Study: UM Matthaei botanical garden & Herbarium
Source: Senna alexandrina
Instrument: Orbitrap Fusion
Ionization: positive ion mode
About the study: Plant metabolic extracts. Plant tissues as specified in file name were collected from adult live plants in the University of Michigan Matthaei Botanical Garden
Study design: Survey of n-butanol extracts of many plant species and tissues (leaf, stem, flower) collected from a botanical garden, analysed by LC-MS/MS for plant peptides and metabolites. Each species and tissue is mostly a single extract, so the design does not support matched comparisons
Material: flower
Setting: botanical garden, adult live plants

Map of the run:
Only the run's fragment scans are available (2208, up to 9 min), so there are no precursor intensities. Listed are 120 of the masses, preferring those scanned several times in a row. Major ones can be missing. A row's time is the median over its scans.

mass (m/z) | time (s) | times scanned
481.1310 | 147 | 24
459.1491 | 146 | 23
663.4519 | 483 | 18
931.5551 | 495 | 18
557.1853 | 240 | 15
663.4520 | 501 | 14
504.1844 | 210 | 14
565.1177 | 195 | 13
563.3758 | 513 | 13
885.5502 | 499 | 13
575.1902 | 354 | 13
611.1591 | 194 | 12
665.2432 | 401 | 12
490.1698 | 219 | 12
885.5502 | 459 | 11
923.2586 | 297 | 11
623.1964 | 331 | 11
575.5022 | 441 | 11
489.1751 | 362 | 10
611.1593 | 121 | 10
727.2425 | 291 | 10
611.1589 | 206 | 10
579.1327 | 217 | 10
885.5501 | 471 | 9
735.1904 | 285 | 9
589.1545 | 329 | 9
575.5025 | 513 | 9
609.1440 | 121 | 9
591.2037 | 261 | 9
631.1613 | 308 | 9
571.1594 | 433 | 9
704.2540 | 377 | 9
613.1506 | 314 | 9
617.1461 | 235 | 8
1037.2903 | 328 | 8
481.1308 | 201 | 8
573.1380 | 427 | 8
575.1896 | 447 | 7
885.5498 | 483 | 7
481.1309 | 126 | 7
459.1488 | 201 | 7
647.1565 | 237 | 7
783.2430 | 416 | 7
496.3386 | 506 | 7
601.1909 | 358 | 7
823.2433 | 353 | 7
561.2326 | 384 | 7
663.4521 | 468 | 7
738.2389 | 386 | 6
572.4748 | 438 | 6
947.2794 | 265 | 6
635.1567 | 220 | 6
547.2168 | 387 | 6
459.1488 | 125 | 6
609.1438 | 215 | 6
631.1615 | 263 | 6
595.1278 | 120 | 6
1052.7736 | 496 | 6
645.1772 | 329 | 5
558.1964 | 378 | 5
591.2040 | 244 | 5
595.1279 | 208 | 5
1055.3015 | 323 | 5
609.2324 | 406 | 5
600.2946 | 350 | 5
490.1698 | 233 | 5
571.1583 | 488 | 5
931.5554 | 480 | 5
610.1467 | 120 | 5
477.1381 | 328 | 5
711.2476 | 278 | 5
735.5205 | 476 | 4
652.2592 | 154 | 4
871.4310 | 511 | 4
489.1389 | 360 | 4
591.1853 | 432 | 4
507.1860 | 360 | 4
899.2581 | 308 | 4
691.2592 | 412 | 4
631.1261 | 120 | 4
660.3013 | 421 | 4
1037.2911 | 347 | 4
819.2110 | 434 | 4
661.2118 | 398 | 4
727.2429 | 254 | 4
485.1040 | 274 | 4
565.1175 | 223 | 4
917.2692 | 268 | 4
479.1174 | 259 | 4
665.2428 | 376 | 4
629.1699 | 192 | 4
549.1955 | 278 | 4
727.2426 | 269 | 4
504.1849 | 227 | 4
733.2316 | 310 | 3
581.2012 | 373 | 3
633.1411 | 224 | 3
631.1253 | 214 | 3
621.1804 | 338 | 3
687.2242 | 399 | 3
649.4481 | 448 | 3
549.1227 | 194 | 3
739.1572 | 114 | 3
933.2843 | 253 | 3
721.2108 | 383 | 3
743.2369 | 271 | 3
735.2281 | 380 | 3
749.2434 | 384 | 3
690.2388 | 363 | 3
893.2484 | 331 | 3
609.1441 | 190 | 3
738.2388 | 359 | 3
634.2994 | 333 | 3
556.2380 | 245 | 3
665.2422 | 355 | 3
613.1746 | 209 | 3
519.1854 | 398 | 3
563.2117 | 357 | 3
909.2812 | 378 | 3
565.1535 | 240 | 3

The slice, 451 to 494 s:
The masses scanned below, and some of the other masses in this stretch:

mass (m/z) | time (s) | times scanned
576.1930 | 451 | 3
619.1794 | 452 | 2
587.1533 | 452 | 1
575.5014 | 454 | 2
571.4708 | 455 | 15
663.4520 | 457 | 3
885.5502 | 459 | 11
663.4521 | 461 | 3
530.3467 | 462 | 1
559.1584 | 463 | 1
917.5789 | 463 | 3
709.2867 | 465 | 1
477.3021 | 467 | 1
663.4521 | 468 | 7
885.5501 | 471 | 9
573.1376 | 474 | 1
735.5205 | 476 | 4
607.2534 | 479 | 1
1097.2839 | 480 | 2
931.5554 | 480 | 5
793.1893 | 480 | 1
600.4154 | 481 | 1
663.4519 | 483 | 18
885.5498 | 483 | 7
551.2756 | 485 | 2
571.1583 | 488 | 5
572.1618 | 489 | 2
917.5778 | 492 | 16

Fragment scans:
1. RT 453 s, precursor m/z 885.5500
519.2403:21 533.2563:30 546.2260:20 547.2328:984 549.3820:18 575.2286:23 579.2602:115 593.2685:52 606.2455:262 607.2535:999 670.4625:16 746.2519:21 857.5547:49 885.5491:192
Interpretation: [M+H]+ of C55H72N4O6; a weak lead is Pheophytin-b, C=Cc1c(C)c2cc3nc(c4c5[nH]c(cc6nc(cc1[nH]2)C(C=O)=C6CC)c(C)c5C(=O)C4C(=O)OC)C(CCC(=O)OCC=C(C)CCCC(C)CCCC(C)CCCC(C)C)C3C or something close to it.
Peak formulas, by exact mass:
885.5491 = C55H73N4O6+ precursor
857.5547 = C54H73N4O5+ (loss of CO)
607.2535 = C35H35N4O6+
606.2455 = C35H34N4O6+•
579.2602 = C34H35N4O5+
547.2328 = C33H31N4O4+

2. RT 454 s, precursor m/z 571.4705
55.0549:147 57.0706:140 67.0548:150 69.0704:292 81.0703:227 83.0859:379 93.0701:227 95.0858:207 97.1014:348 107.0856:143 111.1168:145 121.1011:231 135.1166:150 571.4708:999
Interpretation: Tentative composition C37H63O4+.
Peak formulas, by exact mass:
571.4708 = C37H63O4+ precursor
135.1166 = C10H15+
121.1011 = C9H13+
111.1168 = C8H15+
107.0856 = C8H11+
97.1014 = C7H13+
95.0858 = C7H11+
93.0701 = C7H9+
83.0859 = C6H11+
81.0703 = C6H9+
69.0704 = C5H9+
67.0548 = C5H7+
57.0706 = C4H9+
55.0549 = C4H7+

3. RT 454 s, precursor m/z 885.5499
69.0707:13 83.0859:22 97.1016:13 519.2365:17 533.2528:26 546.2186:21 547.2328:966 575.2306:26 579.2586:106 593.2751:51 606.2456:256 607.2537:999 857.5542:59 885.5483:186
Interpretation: [M+H]+ of C55H72N4O6; a weak lead is Pheophytin-b, C=Cc1c(C)c2cc3nc(c4c5[nH]c(cc6nc(cc1[nH]2)C(C=O)=C6CC)c(C)c5C(=O)C4C(=O)OC)C(CCC(=O)OCC=C(C)CCCC(C)CCCC(C)CCCC(C)C)C3C or something close to it.
Peak formulas, by exact mass:
885.5483 = C55H73N4O6+ precursor
857.5542 = C54H73N4O5+ (loss of CO)
607.2537 = C35H35N4O6+
606.2456 = C35H34N4O6+•
593.2751 = C35H37N4O5+
579.2586 = C34H35N4O5+
547.2328 = C33H31N4O4+

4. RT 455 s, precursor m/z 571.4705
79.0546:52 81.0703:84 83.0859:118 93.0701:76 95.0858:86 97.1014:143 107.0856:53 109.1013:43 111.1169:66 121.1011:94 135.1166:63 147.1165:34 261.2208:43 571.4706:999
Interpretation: Tentative composition C37H63O4+.
Peak formulas, by exact mass:
571.4706 = C37H63O4+ precursor
261.2208 = C18H29O+
147.1165 = C11H15+
135.1166 = C10H15+
121.1011 = C9H13+
111.1169 = C8H15+
109.1013 = C8H13+
107.0856 = C8H11+
97.1014 = C7H13+
95.0858 = C7H11+
93.0701 = C7H9+
83.0859 = C6H11+
81.0703 = C6H9+
79.0546 = C6H7+

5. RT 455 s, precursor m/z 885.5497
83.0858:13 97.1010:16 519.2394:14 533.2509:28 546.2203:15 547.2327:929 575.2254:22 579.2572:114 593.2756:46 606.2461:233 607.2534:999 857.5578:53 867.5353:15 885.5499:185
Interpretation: [M+H]+ of C55H72N4O6; a weak lead is Pheophytin-b, C=Cc1c(C)c2cc3nc(c4c5[nH]c(cc6nc(cc1[nH]2)C(C=O)=C6CC)c(C)c5C(=O)C4C(=O)OC)C(CCC(=O)OCC=C(C)CCCC(C)CCCC(C)CCCC(C)C)C3C or something close to it. Likely class: Tetrapyrroles and derivatives.
Peak formulas, by exact mass:
885.5499 = C55H73N4O6+ precursor
857.5578 = C54H73N4O5+ (loss of CO)
607.2534 = C35H35N4O6+
606.2461 = C35H34N4O6+•
593.2756 = C35H37N4O5+
547.2327 = C33H31N4O4+

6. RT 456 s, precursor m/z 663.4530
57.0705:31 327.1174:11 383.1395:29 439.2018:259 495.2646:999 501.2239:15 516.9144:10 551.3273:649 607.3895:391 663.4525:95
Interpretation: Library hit: Tris(2,4-di-tert-butylphenyl)phosphate; C42H63O4P; [M+H]+; CC(C)(C)c1ccc(OP(=O)(Oc2ccc(C(C)(C)C)cc2C(C)(C)C)Oc2ccc(C(C)(C)C)cc2C(C)(C)C)c(C(C)(C)C)c1.
Peak formulas, by exact mass:
663.4525 = C42H64O4P+ precursor
607.3895 = C38H56O4P+ (loss of C4H8)
551.3273 = C34H48O4P+
495.2646 = C30H40O4P+
439.2018 = C26H32O4P+
383.1395 = C22H24O4P+

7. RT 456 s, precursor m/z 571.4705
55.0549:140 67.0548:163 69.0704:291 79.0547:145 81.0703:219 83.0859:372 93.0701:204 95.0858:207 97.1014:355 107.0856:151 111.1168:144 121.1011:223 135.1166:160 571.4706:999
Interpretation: Tentative composition C37H63O4+.
Peak formulas, by exact mass:
571.4706 = C37H63O4+ precursor
135.1166 = C10H15+
121.1011 = C9H13+
111.1168 = C8H15+
107.0856 = C8H11+
97.1014 = C7H13+
95.0858 = C7H11+
93.0701 = C7H9+
83.0859 = C6H11+
81.0703 = C6H9+
79.0547 = C6H7+
69.0704 = C5H9+
67.0548 = C5H7+
55.0549 = C4H7+

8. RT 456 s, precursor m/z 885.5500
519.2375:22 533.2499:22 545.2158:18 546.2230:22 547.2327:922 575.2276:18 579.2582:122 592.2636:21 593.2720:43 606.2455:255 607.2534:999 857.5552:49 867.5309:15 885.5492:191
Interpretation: [M+H]+ of C55H72N4O6; a weak lead is Pheophytin-b, C=Cc1c(C)c2cc3nc(c4c5[nH]c(cc6nc(cc1[nH]2)C(C=O)=C6CC)c(C)c5C(=O)C4C(=O)OC)C(CCC(=O)OCC=C(C)CCCC(C)CCCC(C)CCCC(C)C)C3C or something close to it. Likely class: Tetrapyrroles and derivatives.
Peak formulas, by exact mass:
885.5492 = C55H73N4O6+ precursor
857.5552 = C54H73N4O5+ (loss of CO)
607.2534 = C35H35N4O6+
606.2455 = C35H34N4O6+•
579.2582 = C34H35N4O5+
547.2327 = C33H31N4O4+

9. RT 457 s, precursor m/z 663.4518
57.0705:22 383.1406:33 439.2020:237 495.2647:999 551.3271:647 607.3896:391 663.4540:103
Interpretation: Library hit: Tris(2,4-di-tert-butylphenyl)phosphate; C42H63O4P; [M+H]+; CC(C)(C)c1ccc(OP(=O)(Oc2ccc(C(C)(C)C)cc2C(C)(C)C)Oc2ccc(C(C)(C)C)cc2C(C)(C)C)c(C(C)(C)C)c1.
Peak formulas, by exact mass:
663.4540 = C42H64O4P+ precursor
607.3896 = C38H56O4P+ (loss of C4H8)
551.3271 = C34H48O4P+
495.2647 = C30H40O4P+
439.2020 = C26H32O4P+
383.1406 = C22H24O4P+

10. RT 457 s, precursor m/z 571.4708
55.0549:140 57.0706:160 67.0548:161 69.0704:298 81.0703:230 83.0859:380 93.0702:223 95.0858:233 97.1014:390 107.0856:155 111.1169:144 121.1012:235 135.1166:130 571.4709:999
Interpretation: Tentative composition C37H63O4+.
Peak formulas, by exact mass:
571.4709 = C37H63O4+ precursor
135.1166 = C10H15+
121.1012 = C9H13+
111.1169 = C8H15+
107.0856 = C8H11+
97.1014 = C7H13+
95.0858 = C7H11+
93.0702 = C7H9+
83.0859 = C6H11+
81.0703 = C6H9+
69.0704 = C5H9+
67.0548 = C5H7+
57.0706 = C4H9+
55.0549 = C4H7+

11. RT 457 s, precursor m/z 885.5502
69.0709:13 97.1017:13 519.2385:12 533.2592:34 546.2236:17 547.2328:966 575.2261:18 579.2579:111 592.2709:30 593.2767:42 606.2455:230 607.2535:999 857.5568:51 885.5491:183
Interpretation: [M+H]+ of C55H72N4O6; a weak lead is Pheophytin-b, C=Cc1c(C)c2cc3nc(c4c5[nH]c(cc6nc(cc1[nH]2)C(C=O)=C6CC)c(C)c5C(=O)C4C(=O)OC)C(CCC(=O)OCC=C(C)CCCC(C)CCCC(C)CCCC(C)C)C3C or something close to it. Likely class: Tetrapyrroles and derivatives.
Peak formulas, by exact mass:
885.5491 = C55H73N4O6+ precursor
857.5568 = C54H73N4O5+ (loss of CO)
607.2535 = C35H35N4O6+
606.2455 = C35H34N4O6+•
593.2767 = C35H37N4O5+
579.2579 = C34H35N4O5+
547.2328 = C33H31N4O4+

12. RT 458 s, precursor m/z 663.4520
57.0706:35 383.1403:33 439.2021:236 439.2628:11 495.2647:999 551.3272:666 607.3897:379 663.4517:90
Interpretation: [M+H]+ of Tris(2,4-di-tert-butylphenyl)phosphate (C42H63O4P); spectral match. CC(C)(C)c1ccc(OP(=O)(Oc2ccc(C(C)(C)C)cc2C(C)(C)C)Oc2ccc(C(C)(C)C)cc2C(C)(C)C)c(C(C)(C)C)c1.
Peak formulas, by exact mass:
663.4517 = C42H64O4P+ precursor
607.3897 = C38H56O4P+ (loss of C4H8)
551.3272 = C34H48O4P+
495.2647 = C30H40O4P+
439.2021 = C26H32O4P+
383.1403 = C22H24O4P+

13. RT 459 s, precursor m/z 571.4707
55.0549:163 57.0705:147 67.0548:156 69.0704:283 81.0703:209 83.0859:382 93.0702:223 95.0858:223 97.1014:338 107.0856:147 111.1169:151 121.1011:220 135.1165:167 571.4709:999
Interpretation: Tentative composition C37H63O4+.
Peak formulas, by exact mass:
571.4709 = C37H63O4+ precursor
135.1165 = C10H15+
121.1011 = C9H13+
111.1169 = C8H15+
107.0856 = C8H11+
97.1014 = C7H13+
95.0858 = C7H11+
93.0702 = C7H9+
83.0859 = C6H11+
81.0703 = C6H9+
69.0704 = C5H9+
67.0548 = C5H7+
57.0705 = C4H9+
55.0549 = C4H7+

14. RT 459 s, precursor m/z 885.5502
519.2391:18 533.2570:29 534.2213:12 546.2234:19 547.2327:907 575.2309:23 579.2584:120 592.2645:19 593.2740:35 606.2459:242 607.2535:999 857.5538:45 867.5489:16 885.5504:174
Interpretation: [M+H]+ of C55H72N4O6; a weak lead is Pheophytin-b, C=Cc1c(C)c2cc3nc(c4c5[nH]c(cc6nc(cc1[nH]2)C(C=O)=C6CC)c(C)c5C(=O)C4C(=O)OC)C(CCC(=O)OCC=C(C)CCCC(C)CCCC(C)CCCC(C)C)C3C or something close to it. Likely class: Tetrapyrroles and derivatives.
Peak formulas, by exact mass:
885.5504 = C55H73N4O6+ precursor
607.2535 = C35H35N4O6+
606.2459 = C35H34N4O6+•
579.2584 = C34H35N4O5+
547.2327 = C33H31N4O4+

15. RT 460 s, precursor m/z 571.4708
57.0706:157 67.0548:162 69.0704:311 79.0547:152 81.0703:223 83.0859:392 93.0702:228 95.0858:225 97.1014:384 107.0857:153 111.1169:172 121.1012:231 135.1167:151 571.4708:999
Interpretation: Tentative composition C37H63O4+.
Peak formulas, by exact mass:
571.4708 = C37H63O4+ precursor
135.1167 = C10H15+
121.1012 = C9H13+
111.1169 = C8H15+
107.0857 = C8H11+
97.1014 = C7H13+
95.0858 = C7H11+
93.0702 = C7H9+
83.0859 = C6H11+
81.0703 = C6H9+
79.0547 = C6H7+
69.0704 = C5H9+
67.0548 = C5H7+
57.0706 = C4H9+

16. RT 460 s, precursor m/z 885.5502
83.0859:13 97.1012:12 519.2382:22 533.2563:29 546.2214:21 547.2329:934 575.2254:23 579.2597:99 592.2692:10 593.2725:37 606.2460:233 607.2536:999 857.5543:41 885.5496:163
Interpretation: [M+H]+ of C55H72N4O6; a weak lead is Pheophytin-b, C=Cc1c(C)c2cc3nc(c4c5[nH]c(cc6nc(cc1[nH]2)C(C=O)=C6CC)c(C)c5C(=O)C4C(=O)OC)C(CCC(=O)OCC=C(C)CCCC(C)CCCC(C)CCCC(C)C)C3C or something close to it.
Peak formulas, by exact mass:
885.5496 = C55H73N4O6+ precursor
857.5543 = C54H73N4O5+ (loss of CO)
607.2536 = C35H35N4O6+
606.2460 = C35H34N4O6+•
579.2597 = C34H35N4O5+
547.2329 = C33H31N4O4+

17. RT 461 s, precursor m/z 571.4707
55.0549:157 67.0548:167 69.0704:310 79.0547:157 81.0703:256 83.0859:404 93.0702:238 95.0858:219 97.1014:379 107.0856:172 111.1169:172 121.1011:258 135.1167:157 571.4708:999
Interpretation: Tentative composition C37H63O4+.
Peak formulas, by exact mass:
571.4708 = C37H63O4+ precursor
135.1167 = C10H15+
121.1011 = C9H13+
111.1169 = C8H15+
107.0856 = C8H11+
97.1014 = C7H13+
95.0858 = C7H11+
93.0702 = C7H9+
83.0859 = C6H11+
81.0703 = C6H9+
79.0547 = C6H7+
69.0704 = C5H9+
67.0548 = C5H7+
55.0549 = C4H7+

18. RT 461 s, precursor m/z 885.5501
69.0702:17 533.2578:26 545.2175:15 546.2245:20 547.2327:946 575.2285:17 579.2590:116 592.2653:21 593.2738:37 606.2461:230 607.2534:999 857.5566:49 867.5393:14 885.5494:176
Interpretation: [M+H]+ of C55H72N4O6; a weak lead is Pheophytin-b, C=Cc1c(C)c2cc3nc(c4c5[nH]c(cc6nc(cc1[nH]2)C(C=O)=C6CC)c(C)c5C(=O)C4C(=O)OC)C(CCC(=O)OCC=C(C)CCCC(C)CCCC(C)CCCC(C)C)C3C or something close to it.
Peak formulas, by exact mass:
885.5494 = C55H73N4O6+ precursor
857.5566 = C54H73N4O5+ (loss of CO)
607.2534 = C35H35N4O6+
606.2461 = C35H34N4O6+•
579.2590 = C34H35N4O5+
547.2327 = C33H31N4O4+

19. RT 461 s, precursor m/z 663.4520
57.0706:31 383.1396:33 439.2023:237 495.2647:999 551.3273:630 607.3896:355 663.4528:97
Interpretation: Neutral formula C42H63O4P ([M+H]+); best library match Tris(2,4-di-tert-butylphenyl)phosphate, SMILES CC(C)(C)c1cc(C(C)(C)C)ccc1OP(=O)(Oc1ccc(C(C)(C)C)cc1C(C)(C)C)Oc1ccc(C(C)(C)C)cc1C(C)(C)C.
Peak formulas, by exact mass:
663.4528 = C42H64O4P+ precursor
607.3896 = C38H56O4P+ (loss of C4H8)
551.3273 = C34H48O4P+
495.2647 = C30H40O4P+
439.2023 = C26H32O4P+
383.1396 = C22H24O4P+

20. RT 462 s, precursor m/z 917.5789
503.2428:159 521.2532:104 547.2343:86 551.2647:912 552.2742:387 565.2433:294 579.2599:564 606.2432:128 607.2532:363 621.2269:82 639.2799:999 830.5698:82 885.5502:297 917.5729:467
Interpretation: Tentative composition C56H77N4O7+.
Peak formulas, by exact mass:
917.5729 = C56H77N4O7+ precursor
885.5502 = C55H73N4O6+ (loss of CH4O)
639.2799 = C36H39N4O7+
607.2532 = C35H35N4O6+
579.2599 = C34H35N4O5+
565.2433 = C33H33N4O5+
552.2742 = C35H38NO5+
551.2647 = C33H35N4O4+
547.2343 = C33H31N4O4+
Possible structures for C56H76N4O7 [M+H]+ (probability):
27% C=Cc1c(C)c2cc3nc(c4c5nc(cc6[nH]c(cc1[nH]2)c(C)c6CC)C(C)=C5C(=O)OC4(OC)C(=O)OC)C(CCC(=O)OCC=C(C)CCCC(C)CCCC(C)CCCC(C)C)C3C
4% C=Cc1c2[nH]c(c1C)C=C1N=C(C(=C(O)C(=O)OC)C3=NC(=CC4=NC(=C2)C(C)=C4CC)C(C)=C3C(=O)OC)C(CCC(=O)OCC=C(C)CCCC(C)CCCC(C)CCCC(C)C)C1C
69% not listed

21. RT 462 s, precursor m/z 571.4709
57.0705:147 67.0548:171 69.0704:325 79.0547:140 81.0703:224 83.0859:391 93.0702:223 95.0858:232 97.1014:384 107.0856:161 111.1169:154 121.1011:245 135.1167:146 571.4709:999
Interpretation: Tentative composition C37H63O4+.
Peak formulas, by exact mass:
571.4709 = C37H63O4+ precursor
135.1167 = C10H15+
121.1011 = C9H13+
111.1169 = C8H15+
107.0856 = C8H11+
97.1014 = C7H13+
95.0858 = C7H11+
93.0702 = C7H9+
83.0859 = C6H11+
81.0703 = C6H9+
79.0547 = C6H7+
69.0704 = C5H9+
67.0548 = C5H7+
57.0705 = C4H9+

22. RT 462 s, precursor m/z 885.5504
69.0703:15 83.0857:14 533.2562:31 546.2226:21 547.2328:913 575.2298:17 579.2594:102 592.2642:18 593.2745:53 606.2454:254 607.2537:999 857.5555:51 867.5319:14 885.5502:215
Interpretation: [M+H]+ of C55H72N4O6; a weak lead is Pheophytin-b, C=Cc1c(C)c2cc3nc(c4c5[nH]c(cc6nc(cc1[nH]2)C(C=O)=C6CC)c(C)c5C(=O)C4C(=O)OC)C(CCC(=O)OCC=C(C)CCCC(C)CCCC(C)CCCC(C)C)C3C or something close to it. Likely class: Tetrapyrroles and derivatives.
Peak formulas, by exact mass:
885.5502 = C55H73N4O6+ precursor
857.5555 = C54H73N4O5+ (loss of CO)
607.2537 = C35H35N4O6+
606.2454 = C35H34N4O6+•
593.2745 = C35H37N4O5+
579.2594 = C34H35N4O5+
547.2328 = C33H31N4O4+

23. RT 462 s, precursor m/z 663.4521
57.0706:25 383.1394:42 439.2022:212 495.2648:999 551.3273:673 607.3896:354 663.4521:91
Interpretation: [M+H]+, C42H63O4P, CC(C)(C)c1ccc(OP(=O)(Oc2ccc(C(C)(C)C)cc2C(C)(C)C)Oc2ccc(C(C)(C)C)cc2C(C)(C)C)c(C(C)(C)C)c1, Tris(2,4-di-tert-butylphenyl)phosphate [level 2].
Peak formulas, by exact mass:
663.4521 = C42H64O4P+ precursor
607.3896 = C38H56O4P+ (loss of C4H8)
551.3273 = C34H48O4P+
495.2648 = C30H40O4P+
439.2022 = C26H32O4P+
383.1394 = C22H24O4P+

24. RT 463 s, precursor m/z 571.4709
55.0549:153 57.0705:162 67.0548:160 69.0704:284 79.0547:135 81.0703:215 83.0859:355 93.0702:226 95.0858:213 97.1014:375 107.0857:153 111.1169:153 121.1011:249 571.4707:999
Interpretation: Tentative composition C37H63O4+.
Peak formulas, by exact mass:
571.4707 = C37H63O4+ precursor
121.1011 = C9H13+
111.1169 = C8H15+
107.0857 = C8H11+
97.1014 = C7H13+
95.0858 = C7H11+
93.0702 = C7H9+
83.0859 = C6H11+
81.0703 = C6H9+
79.0547 = C6H7+
69.0704 = C5H9+
67.0548 = C5H7+
57.0705 = C4H9+
55.0549 = C4H7+

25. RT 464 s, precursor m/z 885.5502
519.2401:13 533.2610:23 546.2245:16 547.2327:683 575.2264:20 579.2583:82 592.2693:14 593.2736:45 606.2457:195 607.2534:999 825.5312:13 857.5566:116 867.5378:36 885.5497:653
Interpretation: [M+H]+ of C55H72N4O6; a weak lead is Pheophytin-b, C=Cc1c(C)c2cc3nc(c4c5[nH]c(cc6nc(cc1[nH]2)C(C=O)=C6CC)c(C)c5C(=O)C4C(=O)OC)C(CCC(=O)OCC=C(C)CCCC(C)CCCC(C)CCCC(C)C)C3C or something close to it.
Peak formulas, by exact mass:
885.5497 = C55H73N4O6+ precursor
857.5566 = C54H73N4O5+ (loss of CO)
607.2534 = C35H35N4O6+
606.2457 = C35H34N4O6+•
593.2736 = C35H37N4O5+
579.2583 = C34H35N4O5+
547.2327 = C33H31N4O4+

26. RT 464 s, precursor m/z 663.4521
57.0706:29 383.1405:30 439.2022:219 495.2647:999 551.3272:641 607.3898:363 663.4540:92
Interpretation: Level 2: Tris(2,4-di-tert-butylphenyl)phosphate | C42H63O4P | [M+H]+ | CC(C)(C)c1ccc(OP(=O)(Oc2ccc(C(C)(C)C)cc2C(C)(C)C)Oc2ccc(C(C)(C)C)cc2C(C)(C)C)c(C(C)(C)C)c1 A positional isomer or stereoisomer could give the same spectrum.
Peak formulas, by exact mass:
663.4540 = C42H64O4P+ precursor
607.3898 = C38H56O4P+ (loss of C4H8)
551.3272 = C34H48O4P+
495.2647 = C30H40O4P+
439.2022 = C26H32O4P+
383.1405 = C22H24O4P+

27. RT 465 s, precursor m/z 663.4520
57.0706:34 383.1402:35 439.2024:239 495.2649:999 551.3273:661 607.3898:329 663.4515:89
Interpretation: Tris(2,4-di-tert-butylphenyl)phosphate, C42H63O4P, [M+H]+, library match (level 2). SMILES CC(C)(C)c1ccc(OP(=O)(Oc2ccc(C(C)(C)C)cc2C(C)(C)C)Oc2ccc(C(C)(C)C)cc2C(C)(C)C)c(C(C)(C)C)c1.
Peak formulas, by exact mass:
663.4515 = C42H64O4P+ precursor
607.3898 = C38H56O4P+ (loss of C4H8)
551.3273 = C34H48O4P+
495.2649 = C30H40O4P+
439.2024 = C26H32O4P+
383.1402 = C22H24O4P+

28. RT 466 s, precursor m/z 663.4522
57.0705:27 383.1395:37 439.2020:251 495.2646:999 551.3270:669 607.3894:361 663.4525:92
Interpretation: Neutral formula C42H63O4P ([M+H]+); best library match Tris(2,4-di-tert-butylphenyl)phosphate, SMILES CC(C)(C)c1ccc(OP(=O)(Oc2ccc(C(C)(C)C)cc2C(C)(C)C)Oc2ccc(C(C)(C)C)cc2C(C)(C)C)c(C(C)(C)C)c1. No standard was run, so an isomer is possible.
Peak formulas, by exact mass:
663.4525 = C42H64O4P+ precursor
607.3894 = C38H56O4P+ (loss of C4H8)
551.3270 = C34H48O4P+
495.2646 = C30H40O4P+
439.2020 = C26H32O4P+
383.1395 = C22H24O4P+

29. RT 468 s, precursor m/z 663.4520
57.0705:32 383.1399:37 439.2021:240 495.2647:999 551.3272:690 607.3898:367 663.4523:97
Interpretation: [M+H]+, C42H63O4P, CC(C)(C)c1ccc(OP(=O)(Oc2ccc(C(C)(C)C)cc2C(C)(C)C)Oc2ccc(C(C)(C)C)cc2C(C)(C)C)c(C(C)(C)C)c1, Tris(2,4-di-tert-butylphenyl)phosphate [level 2].
Peak formulas, by exact mass:
663.4523 = C42H64O4P+ precursor
607.3898 = C38H56O4P+ (loss of C4H8)
551.3272 = C34H48O4P+
495.2647 = C30H40O4P+
439.2021 = C26H32O4P+
383.1399 = C22H24O4P+

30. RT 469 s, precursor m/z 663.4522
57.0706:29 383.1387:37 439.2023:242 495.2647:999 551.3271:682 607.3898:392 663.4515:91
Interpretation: Putatively Tris(2,4-di-tert-butylphenyl)phosphate (C42H63O4P, [M+H]+): CC(C)(C)c1ccc(OP(=O)(Oc2ccc(C(C)(C)C)cc2C(C)(C)C)Oc2ccc(C(C)(C)C)cc2C(C)(C)C)c(C(C)(C)C)c1.
Peak formulas, by exact mass:
663.4515 = C42H64O4P+ precursor
607.3898 = C38H56O4P+ (loss of C4H8)
551.3271 = C34H48O4P+
495.2647 = C30H40O4P+
439.2023 = C26H32O4P+

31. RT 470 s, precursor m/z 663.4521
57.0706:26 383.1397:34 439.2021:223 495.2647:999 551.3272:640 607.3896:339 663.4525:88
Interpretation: [M+H]+ of Tris(2,4-di-tert-butylphenyl)phosphate (C42H63O4P); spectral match. CC(C)(C)c1ccc(OP(=O)(Oc2ccc(C(C)(C)C)cc2C(C)(C)C)Oc2ccc(C(C)(C)C)cc2C(C)(C)C)c(C(C)(C)C)c1.
Peak formulas, by exact mass:
663.4525 = C42H64O4P+ precursor
607.3896 = C38H56O4P+ (loss of C4H8)
551.3272 = C34H48O4P+
495.2647 = C30H40O4P+
439.2021 = C26H32O4P+
383.1397 = C22H24O4P+

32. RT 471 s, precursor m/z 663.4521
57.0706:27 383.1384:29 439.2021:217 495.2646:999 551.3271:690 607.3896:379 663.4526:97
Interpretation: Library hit: Tris(2,4-di-tert-butylphenyl)phosphate; C42H63O4P; [M+H]+; CC(C)(C)c1ccc(OP(=O)(Oc2ccc(C(C)(C)C)cc2C(C)(C)C)Oc2ccc(C(C)(C)C)cc2C(C)(C)C)c(C(C)(C)C)c1. Stereochemistry is not determined.
Peak formulas, by exact mass:
663.4526 = C42H64O4P+ precursor
607.3896 = C38H56O4P+ (loss of C4H8)
551.3271 = C34H48O4P+
495.2646 = C30H40O4P+
439.2021 = C26H32O4P+

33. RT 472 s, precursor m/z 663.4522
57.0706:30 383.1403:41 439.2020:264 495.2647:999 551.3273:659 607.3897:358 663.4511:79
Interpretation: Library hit: Tris(2,4-di-tert-butylphenyl)phosphate; C42H63O4P; [M+H]+; CC(C)(C)c1ccc(OP(=O)(Oc2ccc(C(C)(C)C)cc2C(C)(C)C)Oc2ccc(C(C)(C)C)cc2C(C)(C)C)c(C(C)(C)C)c1. A positional isomer or stereoisomer could give the same spectrum.
Peak formulas, by exact mass:
663.4511 = C42H64O4P+ precursor
607.3897 = C38H56O4P+ (loss of C4H8)
551.3273 = C34H48O4P+
495.2647 = C30H40O4P+
439.2020 = C26H32O4P+
383.1403 = C22H24O4P+

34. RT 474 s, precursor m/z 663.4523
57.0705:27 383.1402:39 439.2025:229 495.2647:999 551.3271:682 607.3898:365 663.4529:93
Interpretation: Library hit: Tris(2,4-di-tert-butylphenyl)phosphate; C42H63O4P; [M+H]+; CC(C)(C)c1ccc(OP(=O)(Oc2ccc(C(C)(C)C)cc2C(C)(C)C)Oc2ccc(C(C)(C)C)cc2C(C)(C)C)c(C(C)(C)C)c1.
Peak formulas, by exact mass:
663.4529 = C42H64O4P+ precursor
607.3898 = C38H56O4P+ (loss of C4H8)
551.3271 = C34H48O4P+
495.2647 = C30H40O4P+
439.2025 = C26H32O4P+
383.1402 = C22H24O4P+

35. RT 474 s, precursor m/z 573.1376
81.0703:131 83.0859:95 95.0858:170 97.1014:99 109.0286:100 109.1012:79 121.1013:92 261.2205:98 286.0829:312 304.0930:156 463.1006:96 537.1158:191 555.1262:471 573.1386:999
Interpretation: Neutral losses: H2O to 555.1262, 2 H2O to 537.1158. Formula candidates: C31H25O11+, score 0.59; C25H30ClO13+, score 0.20; C29H26NaO11+, score 0.15. Top candidate: [M+H]+ of C31H24O11. Assuming C31H25O11+: assigned product ions: 555.1262 C31H23O10+, 537.1158 C31H21O9+, 463.1006 C25H19O9+, 121.1013 C9H13+, 109.1012 C8H13+, 109.0286 C6H5O2+, 97.1014 C7H13+, 95.0858 C7H11+, 83.0859 C6H11+, 81.0703 C6H9+.

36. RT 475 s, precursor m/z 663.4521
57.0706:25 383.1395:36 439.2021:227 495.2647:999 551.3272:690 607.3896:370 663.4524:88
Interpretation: C42H63O4P, seen as [M+H]+. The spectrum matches Tris(2,4-di-tert-butylphenyl)phosphate, CC(C)(C)c1ccc(OP(=O)(Oc2ccc(C(C)(C)C)cc2C(C)(C)C)Oc2ccc(C(C)(C)C)cc2C(C)(C)C)c(C(C)(C)C)c1 (MSI level 2).
Peak formulas, by exact mass:
663.4524 = C42H64O4P+ precursor
607.3896 = C38H56O4P+ (loss of C4H8)
551.3272 = C34H48O4P+
495.2647 = C30H40O4P+
439.2021 = C26H32O4P+
383.1395 = C22H24O4P+

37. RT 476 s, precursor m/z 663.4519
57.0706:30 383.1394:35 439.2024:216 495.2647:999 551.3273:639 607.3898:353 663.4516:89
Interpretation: Putatively Tris(2,4-di-tert-butylphenyl)phosphate (C42H63O4P, [M+H]+): CC(C)(C)c1ccc(OP(=O)(Oc2ccc(C(C)(C)C)cc2C(C)(C)C)Oc2ccc(C(C)(C)C)cc2C(C)(C)C)c(C(C)(C)C)c1.
Peak formulas, by exact mass:
663.4516 = C42H64O4P+ precursor
607.3898 = C38H56O4P+ (loss of C4H8)
551.3273 = C34H48O4P+
495.2647 = C30H40O4P+
439.2024 = C26H32O4P+
383.1394 = C22H24O4P+

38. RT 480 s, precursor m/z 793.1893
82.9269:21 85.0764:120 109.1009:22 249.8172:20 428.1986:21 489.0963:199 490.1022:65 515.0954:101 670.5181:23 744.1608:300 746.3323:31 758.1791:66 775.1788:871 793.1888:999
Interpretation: Neutral losses: H2O to 775.1788. Fragments with one fitting formula: 85.0764 C4H9N2+.

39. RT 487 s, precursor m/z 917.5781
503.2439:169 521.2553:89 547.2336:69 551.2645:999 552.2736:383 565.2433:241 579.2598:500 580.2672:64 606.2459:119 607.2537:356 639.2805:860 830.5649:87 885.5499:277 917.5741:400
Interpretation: Tentative composition C56H77N4O7+.
Peak formulas, by exact mass:
917.5741 = C56H77N4O7+ precursor
885.5499 = C55H73N4O6+ (loss of CH4O)
639.2805 = C36H39N4O7+
607.2537 = C35H35N4O6+
606.2459 = C35H34N4O6+•
580.2672 = C36H38NO6+
579.2598 = C34H35N4O5+
565.2433 = C33H33N4O5+
551.2645 = C33H35N4O4+
547.2336 = C33H31N4O4+
Possible structures for C56H76N4O7 [M+H]+ (probability):
27% C=Cc1c(C)c2cc3nc(c4c5nc(cc6[nH]c(cc1[nH]2)c(C)c6CC)C(C)=C5C(=O)OC4(OC)C(=O)OC)C(CCC(=O)OCC=C(C)CCCC(C)CCCC(C)CCCC(C)C)C3C
4% C=Cc1c2[nH]c(c1C)C=C1N=C(C(=C(O)C(=O)OC)C3=NC(=CC4=NC(=C2)C(C)=C4CC)C(C)=C3C(=O)OC)C(CCC(=O)OCC=C(C)CCCC(C)CCCC(C)CCCC(C)C)C1C
69% not listed

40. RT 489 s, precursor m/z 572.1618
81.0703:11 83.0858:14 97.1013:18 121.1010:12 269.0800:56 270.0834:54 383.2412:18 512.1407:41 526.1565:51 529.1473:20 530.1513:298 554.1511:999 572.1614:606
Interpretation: Tentative composition C32H27O10+. What was isolated is the M+1 isotope of that ion.

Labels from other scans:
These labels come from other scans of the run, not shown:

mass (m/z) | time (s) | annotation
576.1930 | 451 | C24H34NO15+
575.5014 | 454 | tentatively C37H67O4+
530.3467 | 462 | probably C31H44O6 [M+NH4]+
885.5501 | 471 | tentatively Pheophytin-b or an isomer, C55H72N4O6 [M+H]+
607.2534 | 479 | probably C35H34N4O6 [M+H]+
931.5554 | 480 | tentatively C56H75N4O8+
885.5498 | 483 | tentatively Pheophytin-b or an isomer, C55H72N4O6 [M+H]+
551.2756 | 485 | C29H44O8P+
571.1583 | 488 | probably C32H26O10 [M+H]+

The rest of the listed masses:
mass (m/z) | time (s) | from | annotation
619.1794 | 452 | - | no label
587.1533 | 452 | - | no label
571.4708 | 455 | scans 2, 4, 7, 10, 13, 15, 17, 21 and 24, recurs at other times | tentatively C37H63O4+ (perhaps background, or a peak's tail)
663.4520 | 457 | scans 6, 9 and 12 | putatively Tris(2,4-di-tert-butylphenyl)phosphate, C42H63O4P [M+H]+, usually a lab contaminant
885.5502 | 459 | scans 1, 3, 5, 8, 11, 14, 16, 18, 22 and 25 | tentatively Pheophytin-b or an isomer, C55H72N4O6 [M+H]+
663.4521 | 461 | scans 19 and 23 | putatively Tris(2,4-di-tert-butylphenyl)phosphate, C42H63O4P [M+H]+, usually a lab contaminant
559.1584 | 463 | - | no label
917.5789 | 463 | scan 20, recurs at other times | tentatively C56H77N4O7+ (perhaps background, or a peak's tail)
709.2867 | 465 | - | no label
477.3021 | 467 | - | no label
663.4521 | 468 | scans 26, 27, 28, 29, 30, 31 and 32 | putatively Tris(2,4-di-tert-butylphenyl)phosphate, C42H63O4P [M+H]+, usually a lab contaminant
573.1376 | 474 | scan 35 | no label
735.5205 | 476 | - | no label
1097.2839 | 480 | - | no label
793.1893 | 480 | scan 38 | no label
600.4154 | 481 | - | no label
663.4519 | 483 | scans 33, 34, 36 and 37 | putatively Tris(2,4-di-tert-butylphenyl)phosphate, C42H63O4P [M+H]+, usually a lab contaminant
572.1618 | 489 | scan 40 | perhaps an isotope peak of C32H27O10+
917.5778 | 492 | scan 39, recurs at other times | tentatively C56H77N4O7+ (perhaps background, or a peak's tail)